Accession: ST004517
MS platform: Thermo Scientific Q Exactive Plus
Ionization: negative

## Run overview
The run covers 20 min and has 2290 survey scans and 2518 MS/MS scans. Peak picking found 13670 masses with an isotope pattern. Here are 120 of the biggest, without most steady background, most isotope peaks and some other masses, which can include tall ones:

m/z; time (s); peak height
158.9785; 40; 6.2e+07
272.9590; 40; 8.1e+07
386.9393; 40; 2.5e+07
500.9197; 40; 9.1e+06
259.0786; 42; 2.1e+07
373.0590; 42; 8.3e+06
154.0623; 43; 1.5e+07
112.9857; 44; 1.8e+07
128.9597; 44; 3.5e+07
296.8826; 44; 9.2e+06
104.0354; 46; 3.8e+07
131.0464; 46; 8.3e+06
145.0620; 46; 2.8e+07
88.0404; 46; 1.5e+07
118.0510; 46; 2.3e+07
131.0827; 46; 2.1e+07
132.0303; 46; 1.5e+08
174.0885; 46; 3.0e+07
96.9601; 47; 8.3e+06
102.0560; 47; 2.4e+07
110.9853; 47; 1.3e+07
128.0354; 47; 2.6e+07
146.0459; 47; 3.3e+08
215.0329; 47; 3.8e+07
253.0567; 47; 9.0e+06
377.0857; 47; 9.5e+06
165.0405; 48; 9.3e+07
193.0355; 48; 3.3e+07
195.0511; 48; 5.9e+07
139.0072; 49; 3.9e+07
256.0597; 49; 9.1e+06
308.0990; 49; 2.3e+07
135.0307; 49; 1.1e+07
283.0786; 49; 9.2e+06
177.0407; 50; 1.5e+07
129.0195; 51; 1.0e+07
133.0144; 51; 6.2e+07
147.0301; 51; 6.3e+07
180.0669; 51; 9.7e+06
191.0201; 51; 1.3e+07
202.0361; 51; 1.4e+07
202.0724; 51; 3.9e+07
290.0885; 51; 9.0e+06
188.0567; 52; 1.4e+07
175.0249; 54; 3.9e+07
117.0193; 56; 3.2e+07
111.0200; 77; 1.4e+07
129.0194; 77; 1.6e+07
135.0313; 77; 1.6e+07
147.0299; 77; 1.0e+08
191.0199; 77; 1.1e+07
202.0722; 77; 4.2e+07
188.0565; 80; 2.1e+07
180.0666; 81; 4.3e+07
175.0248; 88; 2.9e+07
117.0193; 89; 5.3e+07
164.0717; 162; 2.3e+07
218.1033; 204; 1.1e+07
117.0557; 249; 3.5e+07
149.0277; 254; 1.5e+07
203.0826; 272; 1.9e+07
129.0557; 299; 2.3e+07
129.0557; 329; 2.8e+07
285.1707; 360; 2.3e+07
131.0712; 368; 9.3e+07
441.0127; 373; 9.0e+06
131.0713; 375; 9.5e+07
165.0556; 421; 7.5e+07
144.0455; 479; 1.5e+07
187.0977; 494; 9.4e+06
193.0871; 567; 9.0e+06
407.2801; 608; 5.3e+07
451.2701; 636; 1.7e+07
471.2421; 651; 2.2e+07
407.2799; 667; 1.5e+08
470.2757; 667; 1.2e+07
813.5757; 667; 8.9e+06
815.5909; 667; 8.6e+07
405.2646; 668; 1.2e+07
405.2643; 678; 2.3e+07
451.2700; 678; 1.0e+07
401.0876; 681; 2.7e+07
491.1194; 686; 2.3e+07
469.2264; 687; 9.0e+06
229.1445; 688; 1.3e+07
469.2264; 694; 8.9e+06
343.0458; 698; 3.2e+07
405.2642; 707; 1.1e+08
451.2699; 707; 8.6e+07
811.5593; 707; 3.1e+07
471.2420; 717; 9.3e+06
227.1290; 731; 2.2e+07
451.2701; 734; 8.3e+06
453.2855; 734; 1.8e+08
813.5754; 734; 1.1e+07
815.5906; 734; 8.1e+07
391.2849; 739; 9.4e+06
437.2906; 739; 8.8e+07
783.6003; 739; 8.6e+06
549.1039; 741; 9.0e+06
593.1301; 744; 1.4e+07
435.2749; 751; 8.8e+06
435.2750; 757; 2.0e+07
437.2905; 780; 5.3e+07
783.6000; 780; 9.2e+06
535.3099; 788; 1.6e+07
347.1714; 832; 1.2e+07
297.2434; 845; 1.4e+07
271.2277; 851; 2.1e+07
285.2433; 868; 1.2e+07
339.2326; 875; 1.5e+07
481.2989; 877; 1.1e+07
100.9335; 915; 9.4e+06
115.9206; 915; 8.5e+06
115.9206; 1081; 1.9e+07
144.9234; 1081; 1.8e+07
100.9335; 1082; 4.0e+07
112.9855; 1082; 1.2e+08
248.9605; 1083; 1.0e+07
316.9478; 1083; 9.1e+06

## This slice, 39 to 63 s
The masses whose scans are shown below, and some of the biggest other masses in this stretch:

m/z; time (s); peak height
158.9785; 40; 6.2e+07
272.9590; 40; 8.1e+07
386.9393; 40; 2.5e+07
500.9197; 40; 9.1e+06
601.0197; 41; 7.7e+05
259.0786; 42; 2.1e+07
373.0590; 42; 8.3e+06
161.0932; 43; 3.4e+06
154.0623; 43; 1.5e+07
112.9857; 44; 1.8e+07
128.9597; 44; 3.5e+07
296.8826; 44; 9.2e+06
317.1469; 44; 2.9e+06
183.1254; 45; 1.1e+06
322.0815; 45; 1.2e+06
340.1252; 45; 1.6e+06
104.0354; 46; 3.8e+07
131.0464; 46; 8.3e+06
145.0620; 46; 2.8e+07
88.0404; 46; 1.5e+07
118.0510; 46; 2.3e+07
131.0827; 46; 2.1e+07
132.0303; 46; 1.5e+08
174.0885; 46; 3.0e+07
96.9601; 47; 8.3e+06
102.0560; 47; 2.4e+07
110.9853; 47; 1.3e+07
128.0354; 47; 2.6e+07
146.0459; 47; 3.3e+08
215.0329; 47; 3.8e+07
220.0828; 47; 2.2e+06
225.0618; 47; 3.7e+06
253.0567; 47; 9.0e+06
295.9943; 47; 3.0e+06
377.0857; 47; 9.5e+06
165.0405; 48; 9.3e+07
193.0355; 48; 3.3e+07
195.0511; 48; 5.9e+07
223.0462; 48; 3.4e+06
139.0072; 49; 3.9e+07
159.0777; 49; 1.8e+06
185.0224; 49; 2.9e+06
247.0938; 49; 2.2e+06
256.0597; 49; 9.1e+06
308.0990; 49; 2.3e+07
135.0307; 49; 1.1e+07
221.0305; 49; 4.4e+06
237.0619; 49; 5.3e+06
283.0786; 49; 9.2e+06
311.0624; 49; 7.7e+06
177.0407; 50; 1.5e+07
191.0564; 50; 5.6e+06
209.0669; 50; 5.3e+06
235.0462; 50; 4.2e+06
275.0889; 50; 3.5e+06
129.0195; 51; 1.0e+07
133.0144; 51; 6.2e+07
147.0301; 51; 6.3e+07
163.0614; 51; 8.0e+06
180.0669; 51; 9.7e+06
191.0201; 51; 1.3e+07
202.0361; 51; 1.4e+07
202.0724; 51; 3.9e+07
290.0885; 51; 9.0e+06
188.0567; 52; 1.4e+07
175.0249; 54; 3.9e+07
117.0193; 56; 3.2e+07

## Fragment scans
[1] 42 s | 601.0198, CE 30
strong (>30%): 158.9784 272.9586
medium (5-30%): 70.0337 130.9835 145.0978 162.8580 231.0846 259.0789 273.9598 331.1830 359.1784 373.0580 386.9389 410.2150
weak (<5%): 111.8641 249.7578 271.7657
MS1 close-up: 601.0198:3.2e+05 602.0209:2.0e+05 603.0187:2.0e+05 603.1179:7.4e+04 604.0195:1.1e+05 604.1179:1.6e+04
Reads as inorganic or metal-containing ion. (p = 0.80)

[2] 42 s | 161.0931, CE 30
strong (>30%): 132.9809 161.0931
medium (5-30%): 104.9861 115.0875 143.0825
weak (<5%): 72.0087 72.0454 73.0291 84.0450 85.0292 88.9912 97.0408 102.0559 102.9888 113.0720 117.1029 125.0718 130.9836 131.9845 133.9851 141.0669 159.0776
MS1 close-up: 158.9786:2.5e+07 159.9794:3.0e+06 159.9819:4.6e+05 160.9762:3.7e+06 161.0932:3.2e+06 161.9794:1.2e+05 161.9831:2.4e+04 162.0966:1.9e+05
The ion is C6H13N2O3-. The spectrum may be mixed.

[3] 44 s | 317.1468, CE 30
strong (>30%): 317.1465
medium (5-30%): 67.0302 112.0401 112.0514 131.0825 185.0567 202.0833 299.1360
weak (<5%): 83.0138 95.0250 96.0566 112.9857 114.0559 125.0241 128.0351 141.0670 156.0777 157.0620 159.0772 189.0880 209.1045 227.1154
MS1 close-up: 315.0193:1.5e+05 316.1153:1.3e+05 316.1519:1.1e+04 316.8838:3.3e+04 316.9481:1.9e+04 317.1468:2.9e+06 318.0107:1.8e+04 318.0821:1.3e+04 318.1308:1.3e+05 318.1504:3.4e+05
The ion is C12H21N4O6-. (p = 0.99).
Assigned peaks:
67.0302: C3H3N2-
83.0138: C4H3O2-
95.0250: C4H3N2O-
96.0566: C4H6N3-
112.0401: C5H6NO2-
112.0514: C4H6N3O-
125.0241: C6H5O3-
128.0351: C5H6NO3-
131.0825: C5H11N2O2-
141.0670: C6H9N2O2-
156.0777: C6H10N3O2-
157.0620: C6H9N2O3-
159.0772: C6H11N2O3-
185.0567: C7H9N2O4-
189.0880: C7H13N2O4-
202.0833: C7H12N3O4-
209.1045: C9H13N4O2-
227.1154: C9H15N4O3- loss of C3H6O3
299.1360: C12H19N4O5- loss of H2O
317.1465: precursor

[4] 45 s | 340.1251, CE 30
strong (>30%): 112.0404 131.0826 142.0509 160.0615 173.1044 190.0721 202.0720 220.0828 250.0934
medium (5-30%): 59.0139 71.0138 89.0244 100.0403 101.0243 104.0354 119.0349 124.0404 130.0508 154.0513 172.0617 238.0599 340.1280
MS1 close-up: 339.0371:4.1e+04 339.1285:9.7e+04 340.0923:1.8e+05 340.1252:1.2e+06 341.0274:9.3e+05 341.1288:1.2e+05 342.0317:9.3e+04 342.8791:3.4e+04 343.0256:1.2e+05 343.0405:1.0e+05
Likely formula C12H23NO10 ([M-H]-, ion C12H22NO10-). (p = 0.97).
Chance of each structure for C12H23NO10 [M-H]-:
NC1C(C(=O)C(O)C(O)C(O)C(O)CO)OC(CO)C(O)C1O (7%)
NC1C(O)C(O)C(CO)OC1C1(O)OC(CO)C(O)C(O)C1O (6%)
O=C(CNC1C(O)OC(CO)C(O)C1O)C(O)C(O)C(O)CO (5%)
NC(C=O)(C(O)C(O)C(O)CO)C1OC(CO)C(O)C(O)C1O (4%)
NC1(O)C(O)C(O)C(CO)OC1C1OC(CO)C(O)C(O)C1O (3%)
other (75%)
Assigned peaks:
59.0139: C2H3O2-
71.0138: C3H3O2-
89.0244: C3H5O3-
100.0403: C4H6NO2-
101.0243: C4H5O3-
104.0354: C3H6NO3-
112.0404: C5H6NO2-
119.0349: C4H7O4-
124.0404: C6H6NO2-
130.0508: C5H8NO3-
142.0509: C6H8NO3-
154.0513: C7H8NO3-
160.0615: C6H10NO4-
172.0617: C7H10NO4-
190.0721: C7H12NO5-
202.0720: C8H12NO5-
220.0828: C8H14NO6-
250.0934: C9H16NO7- loss of C3H6O3
340.1280: precursor

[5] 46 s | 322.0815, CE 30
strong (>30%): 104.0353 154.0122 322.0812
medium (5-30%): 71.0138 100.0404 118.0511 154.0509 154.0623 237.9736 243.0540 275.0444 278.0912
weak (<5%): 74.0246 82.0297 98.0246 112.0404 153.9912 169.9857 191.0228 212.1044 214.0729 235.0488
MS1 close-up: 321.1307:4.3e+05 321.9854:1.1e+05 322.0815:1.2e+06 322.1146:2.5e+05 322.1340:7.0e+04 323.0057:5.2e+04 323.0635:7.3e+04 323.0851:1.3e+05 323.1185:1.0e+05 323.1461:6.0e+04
Precursor loses CO2 to 278.0912.

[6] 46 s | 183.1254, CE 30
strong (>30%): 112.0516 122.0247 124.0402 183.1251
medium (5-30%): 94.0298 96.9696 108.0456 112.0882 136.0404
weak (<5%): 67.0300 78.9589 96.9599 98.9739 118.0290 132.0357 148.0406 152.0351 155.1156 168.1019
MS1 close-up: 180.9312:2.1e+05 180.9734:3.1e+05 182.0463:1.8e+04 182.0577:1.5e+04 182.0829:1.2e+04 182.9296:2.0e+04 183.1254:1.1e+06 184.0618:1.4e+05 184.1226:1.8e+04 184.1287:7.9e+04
Unassigned.

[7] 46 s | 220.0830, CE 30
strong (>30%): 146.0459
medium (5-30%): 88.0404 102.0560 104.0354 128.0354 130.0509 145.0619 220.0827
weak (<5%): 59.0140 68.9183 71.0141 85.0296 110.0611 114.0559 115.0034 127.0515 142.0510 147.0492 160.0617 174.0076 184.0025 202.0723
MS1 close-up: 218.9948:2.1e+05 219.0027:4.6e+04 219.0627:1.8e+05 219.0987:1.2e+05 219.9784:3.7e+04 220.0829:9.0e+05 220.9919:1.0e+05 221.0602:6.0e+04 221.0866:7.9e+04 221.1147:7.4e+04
The ion is C8H14NO6-. (p = 0.99).
Assigned peaks:
88.0404: C3H6NO2-
102.0560: C4H8NO2-
104.0354: C3H6NO3-
128.0354: C5H6NO3- loss of C3H8O3
130.0509: C5H8NO3- loss of C3H6O3
146.0459: C5H8NO4- loss of C3H6O2
220.0827: precursor

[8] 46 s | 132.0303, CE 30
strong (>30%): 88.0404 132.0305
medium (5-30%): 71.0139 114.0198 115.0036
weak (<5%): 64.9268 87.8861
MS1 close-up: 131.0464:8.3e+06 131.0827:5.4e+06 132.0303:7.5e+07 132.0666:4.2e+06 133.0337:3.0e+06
The ion is C4H6NO4-. (p = 1.00).
Assigned peaks:
71.0139: C3H3O2- loss of CH3NO2
88.0404: C3H6NO2- loss of CO2
114.0198: C4H4NO3- loss of H2O
115.0036: C4H3O4- loss of NH3
132.0305: precursor

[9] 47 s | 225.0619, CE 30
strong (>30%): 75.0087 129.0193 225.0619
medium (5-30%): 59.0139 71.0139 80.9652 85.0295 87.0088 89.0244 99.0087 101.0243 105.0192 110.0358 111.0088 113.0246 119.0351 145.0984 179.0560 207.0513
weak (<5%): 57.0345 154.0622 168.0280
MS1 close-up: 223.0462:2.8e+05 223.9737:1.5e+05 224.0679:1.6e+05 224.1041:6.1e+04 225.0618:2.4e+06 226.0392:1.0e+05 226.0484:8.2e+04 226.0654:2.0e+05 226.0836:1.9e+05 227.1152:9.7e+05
The ion is C7H13O8-. (p = 1.00).
Assigned peaks:
57.0345: C3H5O-
59.0139: C2H3O2-
71.0139: C3H3O2-
75.0087: C2H3O3-
85.0295: C4H5O2-
87.0088: C3H3O3-
89.0244: C3H5O3-
99.0087: C4H3O3-
101.0243: C4H5O3-
105.0192: C3H5O4-
111.0088: C5H3O3-
113.0246: C5H5O3-
119.0351: C4H7O4-
129.0193: C5H5O4-
179.0560: C6H11O6- loss of CH2O2
207.0513: C7H11O7- loss of H2O
225.0619: precursor

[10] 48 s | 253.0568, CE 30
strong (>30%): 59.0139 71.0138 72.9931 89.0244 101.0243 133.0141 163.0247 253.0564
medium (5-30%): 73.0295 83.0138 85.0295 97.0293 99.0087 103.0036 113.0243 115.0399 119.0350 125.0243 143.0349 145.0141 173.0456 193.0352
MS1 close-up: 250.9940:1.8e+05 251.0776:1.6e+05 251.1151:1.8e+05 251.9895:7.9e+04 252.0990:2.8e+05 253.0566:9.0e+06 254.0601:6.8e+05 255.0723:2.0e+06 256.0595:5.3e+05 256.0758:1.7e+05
The ion is C8H13O9-. (p = 1.00).
Assigned peaks:
59.0139: C2H3O2-
71.0138: C3H3O2-
72.9931: C2HO3-
73.0295: C3H5O2-
83.0138: C4H3O2-
85.0295: C4H5O2-
89.0244: C3H5O3-
97.0293: C5H5O2-
99.0087: C4H3O3-
101.0243: C4H5O3-
103.0036: C3H3O4-
113.0243: C5H5O3-
115.0399: C5H7O3-
119.0350: C4H7O4-
125.0243: C6H5O3-
133.0141: C4H5O5-
143.0349: C6H7O4-
145.0141: C5H5O5-
163.0247: C5H7O6- loss of C3H6O3
173.0456: C7H9O5- loss of CH4O4
193.0352: C6H9O7- loss of C2H4O2
253.0564: precursor

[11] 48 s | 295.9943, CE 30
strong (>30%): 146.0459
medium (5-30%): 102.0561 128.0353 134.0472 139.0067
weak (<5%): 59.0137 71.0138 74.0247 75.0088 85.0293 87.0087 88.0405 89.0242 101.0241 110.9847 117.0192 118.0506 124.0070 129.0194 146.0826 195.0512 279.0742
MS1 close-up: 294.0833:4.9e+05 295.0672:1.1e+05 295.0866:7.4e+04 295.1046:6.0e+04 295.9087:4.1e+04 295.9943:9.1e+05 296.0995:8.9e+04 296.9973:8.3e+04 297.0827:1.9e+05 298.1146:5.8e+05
No annotation.

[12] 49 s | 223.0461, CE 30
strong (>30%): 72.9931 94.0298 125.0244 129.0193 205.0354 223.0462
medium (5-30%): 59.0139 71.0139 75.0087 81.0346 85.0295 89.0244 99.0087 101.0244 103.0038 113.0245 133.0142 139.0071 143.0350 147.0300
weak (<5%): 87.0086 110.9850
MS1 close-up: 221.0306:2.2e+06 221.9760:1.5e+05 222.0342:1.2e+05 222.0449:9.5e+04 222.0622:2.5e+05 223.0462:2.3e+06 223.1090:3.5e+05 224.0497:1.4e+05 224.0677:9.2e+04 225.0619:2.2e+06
The ion is C7H11O8-. (p = 1.00).
Assigned peaks:
59.0139: C2H3O2-
71.0139: C3H3O2-
72.9931: C2HO3-
75.0087: C2H3O3-
81.0346: C5H5O-
85.0295: C4H5O2-
87.0086: C3H3O3-
89.0244: C3H5O3-
99.0087: C4H3O3-
101.0244: C4H5O3-
103.0038: C3H3O4-
113.0245: C5H5O3-
125.0244: C6H5O3-
129.0193: C5H5O4- loss of C2H6O4
133.0142: C4H5O5- loss of C3H6O3
143.0350: C6H7O4- loss of CH4O4
147.0300: C5H7O5- loss of C2H4O3
205.0354: C7H9O7- loss of H2O
223.0462: precursor

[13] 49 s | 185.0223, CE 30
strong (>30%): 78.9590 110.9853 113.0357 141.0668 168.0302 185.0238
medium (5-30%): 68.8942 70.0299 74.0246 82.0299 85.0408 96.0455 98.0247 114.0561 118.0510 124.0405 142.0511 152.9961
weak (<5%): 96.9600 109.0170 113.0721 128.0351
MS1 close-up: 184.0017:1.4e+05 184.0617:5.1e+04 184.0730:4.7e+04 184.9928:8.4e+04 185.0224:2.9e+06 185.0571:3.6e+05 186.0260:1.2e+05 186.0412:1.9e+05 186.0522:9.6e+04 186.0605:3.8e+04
The ion is C4H10O6P-.

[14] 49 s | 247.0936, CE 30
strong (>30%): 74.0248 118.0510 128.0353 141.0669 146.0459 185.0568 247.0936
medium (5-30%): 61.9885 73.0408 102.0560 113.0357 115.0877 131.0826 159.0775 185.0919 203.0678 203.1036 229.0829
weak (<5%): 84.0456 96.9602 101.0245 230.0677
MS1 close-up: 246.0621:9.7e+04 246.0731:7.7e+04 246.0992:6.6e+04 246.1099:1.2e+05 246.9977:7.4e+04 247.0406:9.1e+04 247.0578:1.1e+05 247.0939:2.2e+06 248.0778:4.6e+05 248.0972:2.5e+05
Likely formula C9H16N2O6 ([M-H]-, ion C9H15N2O6-). (p = 0.97).
Chance of each structure for C9H16N2O6 [M-H]-:
Thr-Glu, CC(O)C(N)C(=O)NC(CCC(=O)O)C(=O)O (18%)
Glu-Thr, CC(O)C(NC(=O)C(N)CCC(=O)O)C(=O)O (12%)
other (70%)
Assigned peaks:
73.0408: C2H5N2O-
74.0248: C2H4NO2-
84.0456: C4H6NO-
101.0245: C4H5O3-
102.0560: C4H8NO2-
113.0357: C4H5N2O2-
115.0877: C5H11N2O-
118.0510: C4H8NO3-
128.0353: C5H6NO3-
131.0826: C5H11N2O2-
141.0669: C6H9N2O2-
146.0459: C5H8NO4-
159.0775: C6H11N2O3- loss of C3H4O3
185.0568: C7H9N2O4- loss of C2H6O2
203.0678: C7H11N2O5- loss of C2H4O
203.1036: C8H15N2O4- loss of CO2
229.0829: C9H13N2O5- loss of H2O
230.0677: C9H12NO6- loss of NH3
247.0936: precursor

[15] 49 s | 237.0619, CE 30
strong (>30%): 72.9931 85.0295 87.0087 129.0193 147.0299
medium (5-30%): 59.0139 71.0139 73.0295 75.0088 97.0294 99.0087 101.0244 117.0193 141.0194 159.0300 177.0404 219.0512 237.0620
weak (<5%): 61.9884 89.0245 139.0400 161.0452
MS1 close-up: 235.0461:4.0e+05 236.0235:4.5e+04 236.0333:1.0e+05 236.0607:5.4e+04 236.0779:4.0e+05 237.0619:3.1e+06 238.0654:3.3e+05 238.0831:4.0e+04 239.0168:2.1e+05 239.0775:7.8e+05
The ion is C8H13O8-. (p = 1.00).
Assigned peaks:
59.0139: C2H3O2-
71.0139: C3H3O2-
72.9931: C2HO3-
73.0295: C3H5O2-
75.0088: C2H3O3-
85.0295: C4H5O2-
87.0087: C3H3O3-
89.0245: C3H5O3-
97.0294: C5H5O2-
99.0087: C4H3O3-
101.0244: C4H5O3-
117.0193: C4H5O4-
129.0193: C5H5O4-
141.0194: C6H5O4-
147.0299: C5H7O5- loss of C3H6O3
159.0300: C6H7O5- loss of C2H6O3
161.0452: C6H9O5- loss of C2H4O3
177.0404: C6H9O6- loss of C2H4O2
219.0512: C8H11O7- loss of H2O
237.0620: precursor

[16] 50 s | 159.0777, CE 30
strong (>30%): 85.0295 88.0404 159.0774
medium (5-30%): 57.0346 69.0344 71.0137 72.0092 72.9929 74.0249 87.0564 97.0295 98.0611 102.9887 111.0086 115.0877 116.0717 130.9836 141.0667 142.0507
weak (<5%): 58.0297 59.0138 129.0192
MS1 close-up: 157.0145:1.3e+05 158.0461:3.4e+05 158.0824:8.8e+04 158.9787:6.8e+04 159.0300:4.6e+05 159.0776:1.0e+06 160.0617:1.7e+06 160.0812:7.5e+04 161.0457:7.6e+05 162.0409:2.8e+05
Comes out with scan 14, which has this ion among its fragments, so it may be a piece formed before the scan. Without that clue: The ion is C6H11N2O3-. (p = 1.00).
Assigned peaks:
57.0346: C3H5O-
58.0297: C2H4NO-
59.0138: C2H3O2-
69.0344: C4H5O- loss of C2H6N2O2
71.0137: C3H3O2- loss of C3H8N2O
72.0092: C2H2NO2- loss of C4H9NO
72.9929: C2HO3- loss of C4H10N2
74.0249: C2H4NO2- loss of C4H7NO
85.0295: C4H5O2- loss of C2H6N2O
87.0564: C3H7N2O- loss of C3H4O2
88.0404: C3H6NO2- loss of C3H5NO
97.0295: C5H5O2- loss of CH6N2O
98.0611: C5H8NO- loss of CH3NO2
115.0877: C5H11N2O- loss of CO2
116.0717: C5H10NO2- loss of HNCO
141.0667: C6H9N2O2- loss of H2O
142.0507: C6H8NO3- loss of NH3
159.0774: precursor

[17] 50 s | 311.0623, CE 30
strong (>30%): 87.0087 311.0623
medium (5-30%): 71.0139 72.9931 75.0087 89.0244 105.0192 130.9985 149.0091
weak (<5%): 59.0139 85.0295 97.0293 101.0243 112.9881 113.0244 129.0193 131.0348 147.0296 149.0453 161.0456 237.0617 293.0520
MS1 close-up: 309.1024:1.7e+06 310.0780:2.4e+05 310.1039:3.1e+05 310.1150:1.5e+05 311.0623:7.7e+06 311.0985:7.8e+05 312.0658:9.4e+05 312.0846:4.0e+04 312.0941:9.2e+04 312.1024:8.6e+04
Likely formula C10H16O11 ([M-H]-, ion C10H15O11-). (p = 0.99).
Chance of each structure for C10H16O11 [M-H]-:
O=CC(O)C(O)C(O)C(O)COC(=O)C(O)C(O)C(=O)O (15%)
O=C(O)C(O)C(OC1OC(CO)C(O)C(O)C1O)C(=O)O (in silico) (13%)
O=CC(OC(=O)C(O)C(O)C(=O)O)C(O)C(O)C(O)CO (6%)
other (66%)
Assigned peaks:
59.0139: C2H3O2-
71.0139: C3H3O2-
72.9931: C2HO3-
75.0087: C2H3O3-
87.0087: C3H3O3-
89.0244: C3H5O3-
105.0192: C3H5O4-
112.9881: C4HO4-
130.9985: C4H3O5-
149.0091: C4H5O6-
311.0623: precursor

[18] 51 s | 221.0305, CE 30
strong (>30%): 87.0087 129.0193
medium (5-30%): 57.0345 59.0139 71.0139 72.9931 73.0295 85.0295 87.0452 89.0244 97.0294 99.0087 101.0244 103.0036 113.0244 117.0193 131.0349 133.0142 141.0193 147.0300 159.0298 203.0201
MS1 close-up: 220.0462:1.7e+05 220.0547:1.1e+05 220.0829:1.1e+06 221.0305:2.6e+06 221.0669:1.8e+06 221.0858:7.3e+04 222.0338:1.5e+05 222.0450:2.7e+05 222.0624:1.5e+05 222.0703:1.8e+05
The ion is C7H9O8-. (p = 1.00).
Assigned peaks:
57.0345: C3H5O-
59.0139: C2H3O2-
71.0139: C3H3O2-
72.9931: C2HO3-
73.0295: C3H5O2-
85.0295: C4H5O2-
87.0087: C3H3O3-
87.0452: C4H7O2-
89.0244: C3H5O3-
97.0294: C5H5O2-
99.0087: C4H3O3-
101.0244: C4H5O3-
103.0036: C3H3O4-
113.0244: C5H5O3-
117.0193: C4H5O4-
129.0193: C5H5O4- loss of C2H4O4
131.0349: C5H7O4- loss of C2H2O4
133.0142: C4H5O5- loss of C3H4O3
141.0193: C6H5O4- loss of CH4O4
147.0300: C5H7O5- loss of C2H2O3
159.0298: C6H7O5- loss of CH2O3
203.0201: C7H7O7- loss of H2O

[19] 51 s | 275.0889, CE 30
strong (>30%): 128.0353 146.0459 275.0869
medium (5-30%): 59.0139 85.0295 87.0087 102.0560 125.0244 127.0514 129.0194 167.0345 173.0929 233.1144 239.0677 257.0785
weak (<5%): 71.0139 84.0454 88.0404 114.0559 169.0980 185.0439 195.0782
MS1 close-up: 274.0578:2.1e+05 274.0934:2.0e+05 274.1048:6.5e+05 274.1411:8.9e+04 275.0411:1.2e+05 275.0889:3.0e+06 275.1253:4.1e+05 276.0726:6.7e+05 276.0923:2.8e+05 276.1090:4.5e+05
The ion is C10H15N2O7-. (p = 1.00).
Assigned peaks:
59.0139: C2H3O2-
71.0139: C3H3O2-
84.0454: C4H6NO-
85.0295: C4H5O2-
87.0087: C3H3O3-
88.0404: C3H6NO2-
102.0560: C4H8NO2-
114.0559: C5H8NO2-
125.0244: C6H5O3-
127.0514: C5H7N2O2-
128.0353: C5H6NO3-
129.0194: C5H5O4-
146.0459: C5H8NO4-
167.0345: C8H7O4-
169.0980: C8H13N2O2-
173.0929: C7H13N2O3-
195.0782: C9H11N2O3- loss of CH4O4
239.0677: C10H11N2O5- loss of 2 H2O
257.0785: C10H13N2O6- loss of H2O
275.0869: precursor

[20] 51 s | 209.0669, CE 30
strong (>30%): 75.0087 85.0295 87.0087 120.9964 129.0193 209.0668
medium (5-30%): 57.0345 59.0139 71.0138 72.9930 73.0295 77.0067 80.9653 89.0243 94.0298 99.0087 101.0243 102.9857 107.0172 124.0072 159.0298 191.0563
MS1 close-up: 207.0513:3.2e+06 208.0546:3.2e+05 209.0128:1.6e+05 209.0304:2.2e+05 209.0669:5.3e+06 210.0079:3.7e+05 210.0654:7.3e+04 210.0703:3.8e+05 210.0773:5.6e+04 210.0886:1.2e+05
The ion is C7H13O7-. (p = 1.00).
Assigned peaks:
57.0345: C3H5O-
59.0139: C2H3O2-
71.0138: C3H3O2-
72.9930: C2HO3-
73.0295: C3H5O2-
75.0087: C2H3O3-
85.0295: C4H5O2-
87.0087: C3H3O3-
89.0243: C3H5O3-
99.0087: C4H3O3-
101.0243: C4H5O3-
129.0193: C5H5O4-
159.0298: C6H7O5-
191.0563: C7H11O6- loss of H2O
209.0668: precursor

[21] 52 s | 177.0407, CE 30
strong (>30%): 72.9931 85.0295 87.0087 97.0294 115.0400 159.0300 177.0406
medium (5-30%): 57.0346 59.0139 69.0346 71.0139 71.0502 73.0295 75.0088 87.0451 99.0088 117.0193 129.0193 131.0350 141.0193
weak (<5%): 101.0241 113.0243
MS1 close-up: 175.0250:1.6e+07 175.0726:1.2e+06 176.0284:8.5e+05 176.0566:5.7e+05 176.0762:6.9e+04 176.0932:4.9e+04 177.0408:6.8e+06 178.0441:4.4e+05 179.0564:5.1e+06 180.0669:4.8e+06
The ion is C6H9O6-. (p = 1.00).
Assigned peaks:
57.0346: C3H5O-
59.0139: C2H3O2-
69.0346: C4H5O-
71.0139: C3H3O2-
71.0502: C4H7O-
72.9931: C2HO3-
73.0295: C3H5O2-
75.0088: C2H3O3-
85.0295: C4H5O2- loss of C2H4O4
87.0087: C3H3O3- loss of C3H6O3
87.0451: C4H7O2- loss of C2H2O4
97.0294: C5H5O2- loss of CH4O4
99.0088: C4H3O3- loss of C2H6O3
113.0243: C5H5O3- loss of CH2O2 + H2O
115.0400: C5H7O3- loss of CH2O3
117.0193: C4H5O4- loss of C2H4O2
129.0193: C5H5O4- loss of CH4O2
131.0350: C5H7O4- loss of CH2O2
141.0193: C6H5O4- loss of 2 H2O
159.0300: C6H7O5- loss of H2O
177.0406: precursor

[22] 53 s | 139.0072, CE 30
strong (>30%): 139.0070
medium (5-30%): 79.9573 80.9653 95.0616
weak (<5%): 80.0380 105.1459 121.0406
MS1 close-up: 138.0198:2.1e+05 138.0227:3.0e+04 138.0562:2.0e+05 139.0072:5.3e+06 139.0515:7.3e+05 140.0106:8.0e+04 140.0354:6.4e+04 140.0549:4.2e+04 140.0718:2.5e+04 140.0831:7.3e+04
Likely formula C3H8O4S ([M-H]-, ion C3H7O4S-). A better scan would help confirm this. (p = 0.88).
Chance of each structure for C3H8O4S [M-H]-:
2-hydroxypropane-1-sulfonic acid, CC(O)CS(=O)(=O)O (7%)
3-hydroxypropane-1-sulfonic acid, O=S(=O)(O)CCCO (6%)
other (87%)
Assigned peaks:
80.9653: HO3S- loss of C3H6O
139.0070: precursor

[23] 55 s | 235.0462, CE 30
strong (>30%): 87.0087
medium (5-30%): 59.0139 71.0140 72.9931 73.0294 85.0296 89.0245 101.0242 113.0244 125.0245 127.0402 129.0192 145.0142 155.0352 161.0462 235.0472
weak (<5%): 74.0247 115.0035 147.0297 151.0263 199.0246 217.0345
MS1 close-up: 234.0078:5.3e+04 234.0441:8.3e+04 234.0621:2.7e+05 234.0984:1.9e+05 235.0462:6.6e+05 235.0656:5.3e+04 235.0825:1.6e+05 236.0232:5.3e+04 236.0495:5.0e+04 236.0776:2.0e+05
The ion is C8H11O8-. (p = 1.00).
Assigned peaks:
59.0139: C2H3O2-
71.0140: C3H3O2-
72.9931: C2HO3-
73.0294: C3H5O2-
85.0296: C4H5O2-
87.0087: C3H3O3-
89.0245: C3H5O3-
101.0242: C4H5O3-
113.0244: C5H5O3-
115.0035: C4H3O4-
125.0245: C6H5O3-
127.0402: C6H7O3-
129.0192: C5H5O4-
145.0142: C5H5O5- loss of C3H6O3
155.0352: C7H7O4- loss of CH4O4
161.0462: C6H9O5- loss of C2H2O3
217.0345: C8H9O7- loss of H2O
235.0472: precursor

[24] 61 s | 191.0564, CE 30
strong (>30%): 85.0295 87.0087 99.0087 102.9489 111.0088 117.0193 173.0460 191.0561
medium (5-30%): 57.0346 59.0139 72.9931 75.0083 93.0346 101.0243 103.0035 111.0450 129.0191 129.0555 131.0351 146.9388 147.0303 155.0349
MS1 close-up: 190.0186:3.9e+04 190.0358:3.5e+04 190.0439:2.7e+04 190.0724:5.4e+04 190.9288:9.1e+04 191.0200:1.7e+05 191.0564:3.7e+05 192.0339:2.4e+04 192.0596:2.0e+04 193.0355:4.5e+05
Elutes with scan 20, whose fragments include this mass, so it may be a piece broken off in the ion source. Without that clue: The ion is C7H11O6-. (p = 1.00).
Assigned peaks:
57.0346: C3H5O-
59.0139: C2H3O2-
72.9931: C2HO3-
75.0083: C2H3O3-
85.0295: C4H5O2-
87.0087: C3H3O3-
93.0346: C6H5O-
99.0087: C4H3O3- loss of C3H8O3
101.0243: C4H5O3- loss of C3H6O3
103.0035: C3H3O4- loss of C4H8O2
111.0088: C5H3O3-
111.0450: C6H7O2- loss of CH4O4
117.0193: C4H5O4- loss of C3H6O2
129.0191: C5H5O4- loss of C2H6O2
129.0555: C6H9O3- loss of CH2O3
131.0351: C5H7O4- loss of C2H4O2
147.0303: C5H7O5- loss of C2H4O
155.0349: C7H7O4- loss of 2 H2O
173.0460: C7H9O5- loss of H2O
191.0561: precursor

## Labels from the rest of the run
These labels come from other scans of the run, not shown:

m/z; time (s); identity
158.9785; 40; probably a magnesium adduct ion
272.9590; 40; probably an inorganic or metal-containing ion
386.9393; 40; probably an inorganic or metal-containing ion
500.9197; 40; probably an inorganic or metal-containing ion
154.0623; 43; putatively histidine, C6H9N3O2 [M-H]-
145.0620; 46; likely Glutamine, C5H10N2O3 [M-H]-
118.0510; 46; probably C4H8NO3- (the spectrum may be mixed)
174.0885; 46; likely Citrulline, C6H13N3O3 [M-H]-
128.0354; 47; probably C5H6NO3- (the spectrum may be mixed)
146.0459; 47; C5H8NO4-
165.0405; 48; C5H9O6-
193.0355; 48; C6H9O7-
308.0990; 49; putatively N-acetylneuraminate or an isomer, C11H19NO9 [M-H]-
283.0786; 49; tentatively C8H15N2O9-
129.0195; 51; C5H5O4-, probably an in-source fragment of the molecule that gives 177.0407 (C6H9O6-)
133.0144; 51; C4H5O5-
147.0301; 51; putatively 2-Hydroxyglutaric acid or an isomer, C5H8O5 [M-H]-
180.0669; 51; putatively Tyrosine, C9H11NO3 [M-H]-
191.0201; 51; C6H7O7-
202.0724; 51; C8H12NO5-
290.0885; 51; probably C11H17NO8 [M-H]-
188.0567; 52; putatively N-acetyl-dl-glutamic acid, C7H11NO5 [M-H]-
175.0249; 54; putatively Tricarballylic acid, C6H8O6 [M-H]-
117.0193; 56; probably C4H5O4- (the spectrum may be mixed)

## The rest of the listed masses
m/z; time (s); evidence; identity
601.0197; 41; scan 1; probably an inorganic or metal-containing ion
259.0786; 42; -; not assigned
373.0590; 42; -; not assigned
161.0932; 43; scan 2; probably C6H13N2O3- (the spectrum may be mixed)
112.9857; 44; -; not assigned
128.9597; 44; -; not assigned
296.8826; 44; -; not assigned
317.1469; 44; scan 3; C12H21N4O6-
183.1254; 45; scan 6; not assigned
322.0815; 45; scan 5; not assigned
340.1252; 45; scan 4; probably C12H23NO10 [M-H]-
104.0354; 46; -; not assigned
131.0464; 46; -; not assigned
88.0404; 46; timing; probably an in-source fragment of the molecule that gives 132.0303 (C4H6NO4-)
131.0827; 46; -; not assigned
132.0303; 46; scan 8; C4H6NO4-
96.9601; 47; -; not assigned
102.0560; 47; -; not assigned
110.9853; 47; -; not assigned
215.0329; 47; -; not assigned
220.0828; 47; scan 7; C8H14NO6-
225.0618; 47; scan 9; C7H13O8-
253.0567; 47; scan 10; C8H13O9-
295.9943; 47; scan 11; not assigned
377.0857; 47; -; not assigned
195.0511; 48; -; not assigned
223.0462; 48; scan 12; C7H11O8-
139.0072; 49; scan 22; probably C3H8O4S [M-H]-
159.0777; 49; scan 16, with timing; C6H11N2O3-, probably an in-source fragment of the molecule that gives 247.0938 (C9H16N2O6)
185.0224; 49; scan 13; probably C4H10O6P-
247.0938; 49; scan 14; probably C9H16N2O6 [M-H]-
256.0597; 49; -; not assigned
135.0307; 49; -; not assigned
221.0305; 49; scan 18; C7H9O8-
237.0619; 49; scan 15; C8H13O8-
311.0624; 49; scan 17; probably C10H16O11 [M-H]-
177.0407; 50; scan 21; C6H9O6-
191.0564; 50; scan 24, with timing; C7H11O6-, probably an in-source fragment of the molecule that gives 209.0669 (C7H13O7-)
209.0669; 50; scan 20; C7H13O7-
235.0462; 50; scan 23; C8H11O8-
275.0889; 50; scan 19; C10H15N2O7-
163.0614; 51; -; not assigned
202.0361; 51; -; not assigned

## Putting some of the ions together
- At 49 s, 2 masses probably come from one molecule, C9H16N2O6: 247.0938 [M-H]- and 159.0777 fragment.